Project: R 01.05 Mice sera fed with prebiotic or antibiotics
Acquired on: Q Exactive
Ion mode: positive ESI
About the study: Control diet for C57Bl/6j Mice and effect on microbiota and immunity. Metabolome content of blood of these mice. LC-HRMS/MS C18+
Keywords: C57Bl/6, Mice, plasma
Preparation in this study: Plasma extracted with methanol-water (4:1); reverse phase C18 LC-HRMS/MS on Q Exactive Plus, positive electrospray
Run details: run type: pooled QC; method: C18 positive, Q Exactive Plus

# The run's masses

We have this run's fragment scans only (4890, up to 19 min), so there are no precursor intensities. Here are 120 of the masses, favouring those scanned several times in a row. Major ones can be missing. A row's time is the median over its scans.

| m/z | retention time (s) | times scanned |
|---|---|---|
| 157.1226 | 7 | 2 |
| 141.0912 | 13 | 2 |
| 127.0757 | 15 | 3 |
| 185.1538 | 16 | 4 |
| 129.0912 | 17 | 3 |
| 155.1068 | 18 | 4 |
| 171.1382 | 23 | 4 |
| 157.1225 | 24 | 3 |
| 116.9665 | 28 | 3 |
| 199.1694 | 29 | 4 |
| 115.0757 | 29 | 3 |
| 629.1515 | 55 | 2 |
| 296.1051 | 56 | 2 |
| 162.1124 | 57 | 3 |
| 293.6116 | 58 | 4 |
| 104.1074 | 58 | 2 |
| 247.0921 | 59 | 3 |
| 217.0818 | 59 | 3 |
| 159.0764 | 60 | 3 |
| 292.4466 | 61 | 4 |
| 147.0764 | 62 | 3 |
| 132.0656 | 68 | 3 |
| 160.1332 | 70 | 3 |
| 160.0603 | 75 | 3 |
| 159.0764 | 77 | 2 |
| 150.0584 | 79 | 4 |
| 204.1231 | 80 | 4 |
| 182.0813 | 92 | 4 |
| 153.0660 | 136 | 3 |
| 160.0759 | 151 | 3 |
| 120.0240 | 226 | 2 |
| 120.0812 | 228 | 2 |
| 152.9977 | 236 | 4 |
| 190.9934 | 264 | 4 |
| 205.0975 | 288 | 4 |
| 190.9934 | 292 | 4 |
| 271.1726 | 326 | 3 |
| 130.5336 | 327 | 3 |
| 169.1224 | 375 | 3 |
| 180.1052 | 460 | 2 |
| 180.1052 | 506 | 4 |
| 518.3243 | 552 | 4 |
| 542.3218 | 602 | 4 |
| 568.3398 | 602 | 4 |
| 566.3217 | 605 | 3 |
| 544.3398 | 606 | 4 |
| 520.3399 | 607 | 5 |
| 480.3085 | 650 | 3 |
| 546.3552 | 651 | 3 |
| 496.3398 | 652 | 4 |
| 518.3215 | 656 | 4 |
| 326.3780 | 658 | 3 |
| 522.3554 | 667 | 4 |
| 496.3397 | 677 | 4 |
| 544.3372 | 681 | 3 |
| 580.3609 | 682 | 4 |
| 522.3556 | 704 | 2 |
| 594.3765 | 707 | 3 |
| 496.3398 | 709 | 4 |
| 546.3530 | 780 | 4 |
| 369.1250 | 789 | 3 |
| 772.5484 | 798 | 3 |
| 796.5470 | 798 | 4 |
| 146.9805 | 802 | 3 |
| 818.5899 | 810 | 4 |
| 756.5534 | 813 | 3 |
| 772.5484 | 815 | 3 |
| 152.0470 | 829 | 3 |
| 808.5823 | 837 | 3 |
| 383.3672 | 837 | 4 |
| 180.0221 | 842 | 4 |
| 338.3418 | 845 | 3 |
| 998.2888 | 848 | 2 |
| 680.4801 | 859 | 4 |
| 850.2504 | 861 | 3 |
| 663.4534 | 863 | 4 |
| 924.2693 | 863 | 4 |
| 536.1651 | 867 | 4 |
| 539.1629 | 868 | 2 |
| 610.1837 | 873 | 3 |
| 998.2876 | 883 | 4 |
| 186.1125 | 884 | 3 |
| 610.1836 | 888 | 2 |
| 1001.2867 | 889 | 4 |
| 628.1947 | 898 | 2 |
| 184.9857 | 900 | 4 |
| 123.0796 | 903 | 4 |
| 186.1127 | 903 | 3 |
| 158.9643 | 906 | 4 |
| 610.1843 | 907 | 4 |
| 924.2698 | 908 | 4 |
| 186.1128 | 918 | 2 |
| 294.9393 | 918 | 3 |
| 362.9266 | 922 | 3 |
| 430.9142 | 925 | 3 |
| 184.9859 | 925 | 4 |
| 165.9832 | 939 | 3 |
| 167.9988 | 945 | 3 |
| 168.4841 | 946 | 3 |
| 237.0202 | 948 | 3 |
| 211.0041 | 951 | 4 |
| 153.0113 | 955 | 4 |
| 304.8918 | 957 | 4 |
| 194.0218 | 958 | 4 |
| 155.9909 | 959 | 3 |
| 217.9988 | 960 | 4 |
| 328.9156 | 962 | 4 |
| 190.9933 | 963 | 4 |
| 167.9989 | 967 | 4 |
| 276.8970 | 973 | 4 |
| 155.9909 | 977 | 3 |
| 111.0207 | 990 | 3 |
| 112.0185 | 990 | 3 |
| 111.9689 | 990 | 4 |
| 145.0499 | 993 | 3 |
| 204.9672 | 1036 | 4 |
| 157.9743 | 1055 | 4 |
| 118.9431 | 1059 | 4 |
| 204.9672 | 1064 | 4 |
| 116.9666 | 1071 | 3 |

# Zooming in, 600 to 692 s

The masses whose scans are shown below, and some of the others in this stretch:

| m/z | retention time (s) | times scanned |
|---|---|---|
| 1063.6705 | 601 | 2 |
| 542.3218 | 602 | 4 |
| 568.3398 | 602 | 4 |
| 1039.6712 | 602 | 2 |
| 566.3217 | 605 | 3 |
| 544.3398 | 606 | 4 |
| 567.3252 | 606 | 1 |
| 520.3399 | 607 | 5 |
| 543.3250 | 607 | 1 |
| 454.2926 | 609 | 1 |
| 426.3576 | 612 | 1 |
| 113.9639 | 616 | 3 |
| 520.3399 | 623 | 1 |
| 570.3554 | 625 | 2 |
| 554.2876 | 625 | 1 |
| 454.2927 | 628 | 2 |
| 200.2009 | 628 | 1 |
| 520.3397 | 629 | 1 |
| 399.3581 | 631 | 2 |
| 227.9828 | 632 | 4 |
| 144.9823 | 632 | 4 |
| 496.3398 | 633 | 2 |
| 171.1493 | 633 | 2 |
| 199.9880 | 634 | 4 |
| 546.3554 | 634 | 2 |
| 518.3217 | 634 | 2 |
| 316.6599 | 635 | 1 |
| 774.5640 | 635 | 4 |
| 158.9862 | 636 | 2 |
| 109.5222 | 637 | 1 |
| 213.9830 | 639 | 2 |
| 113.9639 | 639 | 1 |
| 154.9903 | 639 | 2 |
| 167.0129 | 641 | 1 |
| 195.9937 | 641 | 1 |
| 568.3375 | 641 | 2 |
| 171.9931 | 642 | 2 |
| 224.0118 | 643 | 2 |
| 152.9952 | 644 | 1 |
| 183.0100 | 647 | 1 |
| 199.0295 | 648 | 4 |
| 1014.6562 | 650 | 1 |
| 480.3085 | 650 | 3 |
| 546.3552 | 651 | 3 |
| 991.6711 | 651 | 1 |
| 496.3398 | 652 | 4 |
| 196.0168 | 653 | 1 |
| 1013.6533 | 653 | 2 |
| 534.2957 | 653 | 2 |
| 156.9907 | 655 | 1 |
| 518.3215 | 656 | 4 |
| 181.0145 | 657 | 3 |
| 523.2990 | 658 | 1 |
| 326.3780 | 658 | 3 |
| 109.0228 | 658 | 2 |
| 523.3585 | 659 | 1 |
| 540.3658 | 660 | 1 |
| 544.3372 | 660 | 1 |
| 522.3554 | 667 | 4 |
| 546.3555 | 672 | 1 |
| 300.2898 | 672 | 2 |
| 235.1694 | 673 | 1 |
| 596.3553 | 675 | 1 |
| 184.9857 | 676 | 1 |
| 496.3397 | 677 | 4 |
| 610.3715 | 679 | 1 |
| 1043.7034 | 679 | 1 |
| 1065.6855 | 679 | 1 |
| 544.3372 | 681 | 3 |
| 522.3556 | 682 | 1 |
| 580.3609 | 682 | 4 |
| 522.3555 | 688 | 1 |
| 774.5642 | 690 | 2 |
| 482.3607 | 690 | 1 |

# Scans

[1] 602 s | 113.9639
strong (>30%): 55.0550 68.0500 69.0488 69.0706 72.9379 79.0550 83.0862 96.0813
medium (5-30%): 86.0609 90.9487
Likely iron adduct ion: FeC2H4NO+.

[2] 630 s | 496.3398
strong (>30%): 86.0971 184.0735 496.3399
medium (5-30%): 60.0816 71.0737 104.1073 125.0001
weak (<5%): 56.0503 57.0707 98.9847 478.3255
Lipid: LPC 16:0 (C24H50NO7P, [M+H]+). Branching and the place of the chain on the backbone are not determined.

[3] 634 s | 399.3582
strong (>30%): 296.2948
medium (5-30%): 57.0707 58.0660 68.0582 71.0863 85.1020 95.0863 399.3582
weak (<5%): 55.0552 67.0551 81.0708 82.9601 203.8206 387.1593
Fragments: 71.0863 C5H11+, 58.0660 C3H8N+, 57.0707 C4H9+. The ion is C23H47N2O3+.

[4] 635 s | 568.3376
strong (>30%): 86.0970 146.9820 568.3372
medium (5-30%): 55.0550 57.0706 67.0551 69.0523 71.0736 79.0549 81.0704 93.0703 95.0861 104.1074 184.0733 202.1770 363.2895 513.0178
Likely formula C28H52NO7P ([M+Na]+, ion C28H52NNaO7P+). Class: Glycerophospholipids.

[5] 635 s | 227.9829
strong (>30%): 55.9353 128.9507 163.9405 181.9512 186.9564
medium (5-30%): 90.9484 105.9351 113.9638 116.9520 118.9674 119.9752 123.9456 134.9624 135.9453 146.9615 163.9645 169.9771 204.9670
Likely inorganic or metal-containing ion.

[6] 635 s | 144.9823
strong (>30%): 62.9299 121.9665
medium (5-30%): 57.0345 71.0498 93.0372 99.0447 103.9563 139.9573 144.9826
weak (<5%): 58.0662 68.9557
Likely inorganic or metal-containing ion.

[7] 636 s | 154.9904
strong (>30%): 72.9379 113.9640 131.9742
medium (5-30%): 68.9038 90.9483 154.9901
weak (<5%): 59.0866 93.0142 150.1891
Likely inorganic or metal-containing ion.

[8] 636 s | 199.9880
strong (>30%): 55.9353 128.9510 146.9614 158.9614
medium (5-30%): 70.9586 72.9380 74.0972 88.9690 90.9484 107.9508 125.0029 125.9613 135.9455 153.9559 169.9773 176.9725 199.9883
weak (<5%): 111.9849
Likely inorganic or metal-containing ion.

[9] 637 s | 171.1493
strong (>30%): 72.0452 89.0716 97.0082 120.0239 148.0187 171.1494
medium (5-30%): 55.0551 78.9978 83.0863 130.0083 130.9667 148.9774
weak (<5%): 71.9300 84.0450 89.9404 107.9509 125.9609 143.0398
Fragment formulas: 89.0716 C3H9N2O+, 72.0452 C3H6NO+, 55.0551 C4H7+. Likely formula C9H18N2O ([M+H]+, ion C9H19N2O+).
Ranked candidates for C9H18N2O [M+H]+:
  3-Cyclohexyl-1,1-dimethylurea, CN(C)C(=O)NC1CCCCC1 (0.43)
  something else (0.57)

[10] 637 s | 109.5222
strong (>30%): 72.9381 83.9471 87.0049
Likely inorganic or metal-containing ion.

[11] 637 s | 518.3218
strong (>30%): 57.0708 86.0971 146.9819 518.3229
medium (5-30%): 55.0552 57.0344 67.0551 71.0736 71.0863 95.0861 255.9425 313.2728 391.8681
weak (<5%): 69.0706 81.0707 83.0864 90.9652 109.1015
Elutes with scan 2, and together they fit one molecule, C24H50NO7P, as [M+H]+ there and [M+Na]+ here. Fragment formulas: 146.9819 C2H5NaO4P+, 86.0971 C5H12N+, 71.0863 C5H11+, 67.0551 C5H7+, 57.0708 C4H9+, 57.0344 C3H5O+. Probably PC O-16:0, C24H50NO7P, as [M+Na]+.

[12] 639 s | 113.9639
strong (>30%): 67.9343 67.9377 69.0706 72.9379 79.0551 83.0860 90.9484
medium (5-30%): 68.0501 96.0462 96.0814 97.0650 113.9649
Likely iron adduct ion: FeC2H4NO+.

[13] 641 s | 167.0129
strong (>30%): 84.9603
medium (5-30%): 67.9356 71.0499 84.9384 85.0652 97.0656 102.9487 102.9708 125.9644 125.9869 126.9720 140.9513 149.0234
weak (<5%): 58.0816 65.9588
Likely inorganic or metal-containing ion.

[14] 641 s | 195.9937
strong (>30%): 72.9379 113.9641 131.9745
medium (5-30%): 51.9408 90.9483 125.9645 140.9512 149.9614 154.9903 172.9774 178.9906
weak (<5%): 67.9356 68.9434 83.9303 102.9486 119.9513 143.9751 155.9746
Likely inorganic or metal-containing ion.

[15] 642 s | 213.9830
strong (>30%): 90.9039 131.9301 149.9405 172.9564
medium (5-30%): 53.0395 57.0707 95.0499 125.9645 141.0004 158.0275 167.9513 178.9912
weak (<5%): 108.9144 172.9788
Likely inorganic or metal-containing ion. A better scan would help confirm this.

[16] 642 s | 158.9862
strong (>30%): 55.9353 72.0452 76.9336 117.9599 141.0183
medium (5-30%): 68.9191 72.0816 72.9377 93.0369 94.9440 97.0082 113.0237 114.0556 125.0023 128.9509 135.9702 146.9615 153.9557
No annotation.

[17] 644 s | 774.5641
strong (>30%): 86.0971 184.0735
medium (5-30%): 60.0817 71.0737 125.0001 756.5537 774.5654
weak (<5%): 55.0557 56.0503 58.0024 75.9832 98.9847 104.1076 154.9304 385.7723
Fragment formulas: 184.0735 C5H15NO4P+, 125.0001 C2H6O4P+, 86.0971 C5H12N+, 60.0817 C3H10N+. Likely formula C42H80NO9P ([M+H]+, ion C42H81NO9P+). Class: Glycerophospholipids.

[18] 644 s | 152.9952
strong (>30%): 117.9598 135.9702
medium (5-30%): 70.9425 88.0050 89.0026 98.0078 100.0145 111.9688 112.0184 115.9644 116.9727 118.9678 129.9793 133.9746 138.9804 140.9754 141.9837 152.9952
Likely inorganic or metal-containing ion.

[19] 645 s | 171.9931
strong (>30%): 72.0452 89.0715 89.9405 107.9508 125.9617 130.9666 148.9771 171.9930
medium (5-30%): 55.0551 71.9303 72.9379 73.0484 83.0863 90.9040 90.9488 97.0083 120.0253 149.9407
Likely inorganic or metal-containing ion.

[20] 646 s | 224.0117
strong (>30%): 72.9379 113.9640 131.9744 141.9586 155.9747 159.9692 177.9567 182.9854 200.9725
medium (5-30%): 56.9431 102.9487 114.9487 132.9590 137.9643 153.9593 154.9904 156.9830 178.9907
Likely inorganic or metal-containing ion.

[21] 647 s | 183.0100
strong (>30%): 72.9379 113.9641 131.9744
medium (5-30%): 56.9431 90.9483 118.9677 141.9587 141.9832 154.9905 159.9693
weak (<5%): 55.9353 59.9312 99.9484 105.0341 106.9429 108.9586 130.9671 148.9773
Likely inorganic or metal-containing ion.

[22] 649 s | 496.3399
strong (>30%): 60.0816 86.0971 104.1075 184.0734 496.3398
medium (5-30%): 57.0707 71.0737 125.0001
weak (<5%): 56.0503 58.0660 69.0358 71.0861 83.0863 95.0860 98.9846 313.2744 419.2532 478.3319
Lipid: LPC 16:0 (C24H50NO7P, [M+H]+).

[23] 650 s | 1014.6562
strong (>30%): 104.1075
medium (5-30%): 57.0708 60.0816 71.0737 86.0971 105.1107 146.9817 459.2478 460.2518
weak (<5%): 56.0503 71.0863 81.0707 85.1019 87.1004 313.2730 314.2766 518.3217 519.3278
The ion is C48H100N2NaO14P2+. What was isolated is the M+1 isotope of that ion.

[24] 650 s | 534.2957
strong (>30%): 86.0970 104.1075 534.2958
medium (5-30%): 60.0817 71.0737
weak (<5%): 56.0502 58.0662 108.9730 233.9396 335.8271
Elutes with scan 22, and the two masses fit one molecule, C24H50NO7P, as [M+H]+ there and [M+K]+ here. Probably LPC 16:0, C24H50NO7P, as [M+K]+. A better scan would help confirm this.

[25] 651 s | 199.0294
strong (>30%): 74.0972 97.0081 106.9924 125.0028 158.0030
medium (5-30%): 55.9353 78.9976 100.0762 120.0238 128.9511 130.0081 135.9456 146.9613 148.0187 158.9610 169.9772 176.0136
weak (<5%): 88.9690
Unknown.

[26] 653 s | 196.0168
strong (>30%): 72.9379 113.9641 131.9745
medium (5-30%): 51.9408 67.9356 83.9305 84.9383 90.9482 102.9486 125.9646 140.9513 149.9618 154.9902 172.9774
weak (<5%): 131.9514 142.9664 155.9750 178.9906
Likely inorganic or metal-containing ion.

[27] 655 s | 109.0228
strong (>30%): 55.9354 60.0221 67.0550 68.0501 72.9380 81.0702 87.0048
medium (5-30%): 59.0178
Likely inorganic or metal-containing ion. A better scan would help confirm this.

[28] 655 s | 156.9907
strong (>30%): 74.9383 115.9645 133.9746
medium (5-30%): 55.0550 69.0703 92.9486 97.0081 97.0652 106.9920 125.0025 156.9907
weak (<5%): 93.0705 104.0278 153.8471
Likely inorganic or metal-containing ion.

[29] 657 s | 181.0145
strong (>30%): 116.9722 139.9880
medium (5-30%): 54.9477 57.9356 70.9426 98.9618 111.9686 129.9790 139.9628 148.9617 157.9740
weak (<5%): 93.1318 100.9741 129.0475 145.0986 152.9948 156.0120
Likely inorganic or metal-containing ion.

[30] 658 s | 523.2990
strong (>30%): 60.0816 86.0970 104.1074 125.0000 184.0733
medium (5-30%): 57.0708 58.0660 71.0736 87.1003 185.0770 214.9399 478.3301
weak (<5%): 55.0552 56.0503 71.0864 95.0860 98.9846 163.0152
Ranked ion formulas (unconfirmed): C25H44N2NaO8+ 0.19.

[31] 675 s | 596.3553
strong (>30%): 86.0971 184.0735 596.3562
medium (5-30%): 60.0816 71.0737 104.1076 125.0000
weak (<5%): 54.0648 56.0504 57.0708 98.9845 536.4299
Probably PC 20:1;O2, C28H54NO10P, as [M+H]+.

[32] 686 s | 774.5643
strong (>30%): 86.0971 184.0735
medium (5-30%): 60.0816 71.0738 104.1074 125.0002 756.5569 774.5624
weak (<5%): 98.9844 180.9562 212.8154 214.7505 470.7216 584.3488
Precursor loses H2O to 756.5569. Fragment formulas: 756.5569 C42H79NO8P+, 184.0735 C5H15NO4P+, 125.0002 C2H6O4P+, 104.1074 C5H14NO+, 86.0971 C5H12N+, 60.0816 C3H10N+. Likely formula C42H80NO9P ([M+H]+, ion C42H81NO9P+). Class: Glycerophospholipids.

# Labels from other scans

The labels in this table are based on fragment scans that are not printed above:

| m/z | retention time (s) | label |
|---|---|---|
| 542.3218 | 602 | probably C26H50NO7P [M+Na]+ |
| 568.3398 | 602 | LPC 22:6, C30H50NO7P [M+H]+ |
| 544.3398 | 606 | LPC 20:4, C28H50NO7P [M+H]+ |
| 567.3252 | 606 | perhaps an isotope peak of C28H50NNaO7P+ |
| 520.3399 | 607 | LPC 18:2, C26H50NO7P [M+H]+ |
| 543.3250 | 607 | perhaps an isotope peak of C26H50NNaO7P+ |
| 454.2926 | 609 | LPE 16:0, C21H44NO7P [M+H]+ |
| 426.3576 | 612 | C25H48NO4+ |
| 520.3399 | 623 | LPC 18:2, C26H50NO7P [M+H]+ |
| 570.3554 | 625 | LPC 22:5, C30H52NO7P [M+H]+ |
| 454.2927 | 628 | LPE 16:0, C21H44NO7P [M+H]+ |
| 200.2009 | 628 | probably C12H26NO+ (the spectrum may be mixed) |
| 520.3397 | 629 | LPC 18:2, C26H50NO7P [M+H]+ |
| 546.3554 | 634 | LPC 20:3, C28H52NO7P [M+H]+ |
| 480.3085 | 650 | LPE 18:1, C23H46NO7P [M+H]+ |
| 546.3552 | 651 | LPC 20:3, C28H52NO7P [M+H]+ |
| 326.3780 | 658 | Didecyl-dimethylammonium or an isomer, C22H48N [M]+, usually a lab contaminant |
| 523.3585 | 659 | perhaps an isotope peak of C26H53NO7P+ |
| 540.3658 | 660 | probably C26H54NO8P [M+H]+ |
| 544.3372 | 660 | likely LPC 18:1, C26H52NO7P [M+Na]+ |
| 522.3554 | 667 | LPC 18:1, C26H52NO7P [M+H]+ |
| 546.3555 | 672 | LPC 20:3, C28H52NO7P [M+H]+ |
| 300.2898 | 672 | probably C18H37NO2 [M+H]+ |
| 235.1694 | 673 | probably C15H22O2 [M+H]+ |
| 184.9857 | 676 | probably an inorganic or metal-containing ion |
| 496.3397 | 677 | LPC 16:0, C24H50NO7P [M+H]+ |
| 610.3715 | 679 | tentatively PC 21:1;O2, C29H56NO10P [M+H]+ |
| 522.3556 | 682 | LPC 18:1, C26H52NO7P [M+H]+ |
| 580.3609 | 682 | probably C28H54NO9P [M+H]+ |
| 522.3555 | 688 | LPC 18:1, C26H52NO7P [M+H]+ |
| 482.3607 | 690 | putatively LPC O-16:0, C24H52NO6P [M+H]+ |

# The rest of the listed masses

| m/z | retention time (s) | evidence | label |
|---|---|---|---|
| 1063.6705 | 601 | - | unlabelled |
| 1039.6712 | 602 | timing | probably [2M+H]+ of the molecule that gives 542.3218 (C26H50NO7P) |
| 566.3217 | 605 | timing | probably [M+Na]+ of the molecule that gives 544.3398 (LPC 20:4) |
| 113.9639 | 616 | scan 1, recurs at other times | probably an iron adduct ion (perhaps background, or a peak's tail) |
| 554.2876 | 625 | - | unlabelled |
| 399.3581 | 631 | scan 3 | probably C23H47N2O3+ |
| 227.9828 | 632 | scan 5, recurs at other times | probably an inorganic or metal-containing ion (perhaps background, or a peak's tail) |
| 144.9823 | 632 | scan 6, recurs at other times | probably an inorganic or metal-containing ion (perhaps background, or a peak's tail) |
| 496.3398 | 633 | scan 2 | LPC 16:0, C24H50NO7P [M+H]+ |
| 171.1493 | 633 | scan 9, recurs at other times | probably C9H18N2O [M+H]+ (perhaps background, or a peak's tail) |
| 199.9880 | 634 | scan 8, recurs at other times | probably an inorganic or metal-containing ion (perhaps background, or a peak's tail) |
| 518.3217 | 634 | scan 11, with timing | probably [M+Na]+ of the molecule that gives 496.3398 (LPC 16:0) |
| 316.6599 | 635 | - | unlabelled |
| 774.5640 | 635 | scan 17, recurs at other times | probably C42H80NO9P [M+H]+ (perhaps background, or a peak's tail) |
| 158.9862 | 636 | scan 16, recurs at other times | unlabelled (perhaps background, or a peak's tail) |
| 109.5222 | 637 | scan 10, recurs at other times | probably an inorganic or metal-containing ion (perhaps background, or a peak's tail) |
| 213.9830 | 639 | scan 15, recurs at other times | probably an inorganic or metal-containing ion (perhaps background, or a peak's tail) |
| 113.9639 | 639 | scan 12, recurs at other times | probably an iron adduct ion (perhaps background, or a peak's tail) |
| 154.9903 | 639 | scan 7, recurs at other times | probably an inorganic or metal-containing ion (perhaps background, or a peak's tail) |
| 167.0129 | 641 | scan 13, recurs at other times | probably an inorganic or metal-containing ion (perhaps background, or a peak's tail) |
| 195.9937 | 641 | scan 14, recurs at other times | probably an inorganic or metal-containing ion (perhaps background, or a peak's tail) |
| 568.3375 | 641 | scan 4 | probably C28H52NO7P [M+Na]+ |
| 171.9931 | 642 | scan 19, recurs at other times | probably an inorganic or metal-containing ion (perhaps background, or a peak's tail) |
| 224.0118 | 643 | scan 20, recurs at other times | probably an inorganic or metal-containing ion (perhaps background, or a peak's tail) |
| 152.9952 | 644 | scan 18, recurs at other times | probably an inorganic or metal-containing ion (perhaps background, or a peak's tail) |
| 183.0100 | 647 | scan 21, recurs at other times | probably an inorganic or metal-containing ion (perhaps background, or a peak's tail) |
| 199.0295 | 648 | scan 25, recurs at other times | unlabelled (perhaps background, or a peak's tail) |
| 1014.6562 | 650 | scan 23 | perhaps an isotope peak of C48H100N2NaO14P2+ |
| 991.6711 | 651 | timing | probably [2M+H]+ of the molecule that gives 496.3398 (LPC 16:0) |
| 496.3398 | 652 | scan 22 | LPC 16:0, C24H50NO7P [M+H]+ |
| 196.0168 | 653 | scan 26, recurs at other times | probably an inorganic or metal-containing ion (perhaps background, or a peak's tail) |
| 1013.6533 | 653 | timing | probably [2M+Na]+ of the molecule that gives 496.3398 (LPC 16:0) |
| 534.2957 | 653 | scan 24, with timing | probably [M+K]+ of the molecule that gives 496.3398 (LPC 16:0) |
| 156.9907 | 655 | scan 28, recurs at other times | probably an inorganic or metal-containing ion (perhaps background, or a peak's tail) |
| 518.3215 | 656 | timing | probably [M+Na]+ of the molecule that gives 496.3398 (LPC 16:0) |
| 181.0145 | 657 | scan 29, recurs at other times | probably an inorganic or metal-containing ion (perhaps background, or a peak's tail) |
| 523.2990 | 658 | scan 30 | unlabelled |
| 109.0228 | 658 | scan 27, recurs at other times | probably an inorganic or metal-containing ion (perhaps background, or a peak's tail) |
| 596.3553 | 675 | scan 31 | likely PC 20:1;O2, C28H54NO10P [M+H]+ |
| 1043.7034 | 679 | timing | probably [2M+H]+ of the molecule that gives 522.3556 (LPC 18:1) |
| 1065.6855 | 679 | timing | probably [2M+Na]+ of the molecule that gives 522.3556 (LPC 18:1) |
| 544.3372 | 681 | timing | probably [M+Na]+ of the molecule that gives 522.3556 (LPC 18:1) |
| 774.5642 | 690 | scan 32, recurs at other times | probably C42H80NO9P [M+H]+ (perhaps background, or a peak's tail) |

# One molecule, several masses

- At 602 s, 2 masses probably come from one molecule, C26H50NO7P: 542.3218 [M+Na]+ and 1039.6712 [2M+H]+.
- At 606 s, 2 masses probably come from one molecule, LPC 20:4 (C28H50NO7P): 544.3398 [M+H]+ and 566.3217 [M+Na]+.
- At 633 s, 2 masses probably come from one molecule, LPC 16:0 (C24H50NO7P): 496.3398 [M+H]+ and 518.3217 [M+Na]+.
- At 652 s, 5 masses probably come from one molecule, LPC 16:0 (C24H50NO7P): 496.3398 [M+H]+, 518.3215 [M+Na]+, 534.2957 [M+K]+, 991.6711 [2M+H]+ and 1013.6533 [2M+Na]+.
- At 682 s, 4 masses probably come from one molecule, LPC 18:1 (C26H52NO7P): 522.3556 [M+H]+, 544.3372 [M+Na]+, 1043.7034 [2M+H]+ and 1065.6855 [2M+Na]+.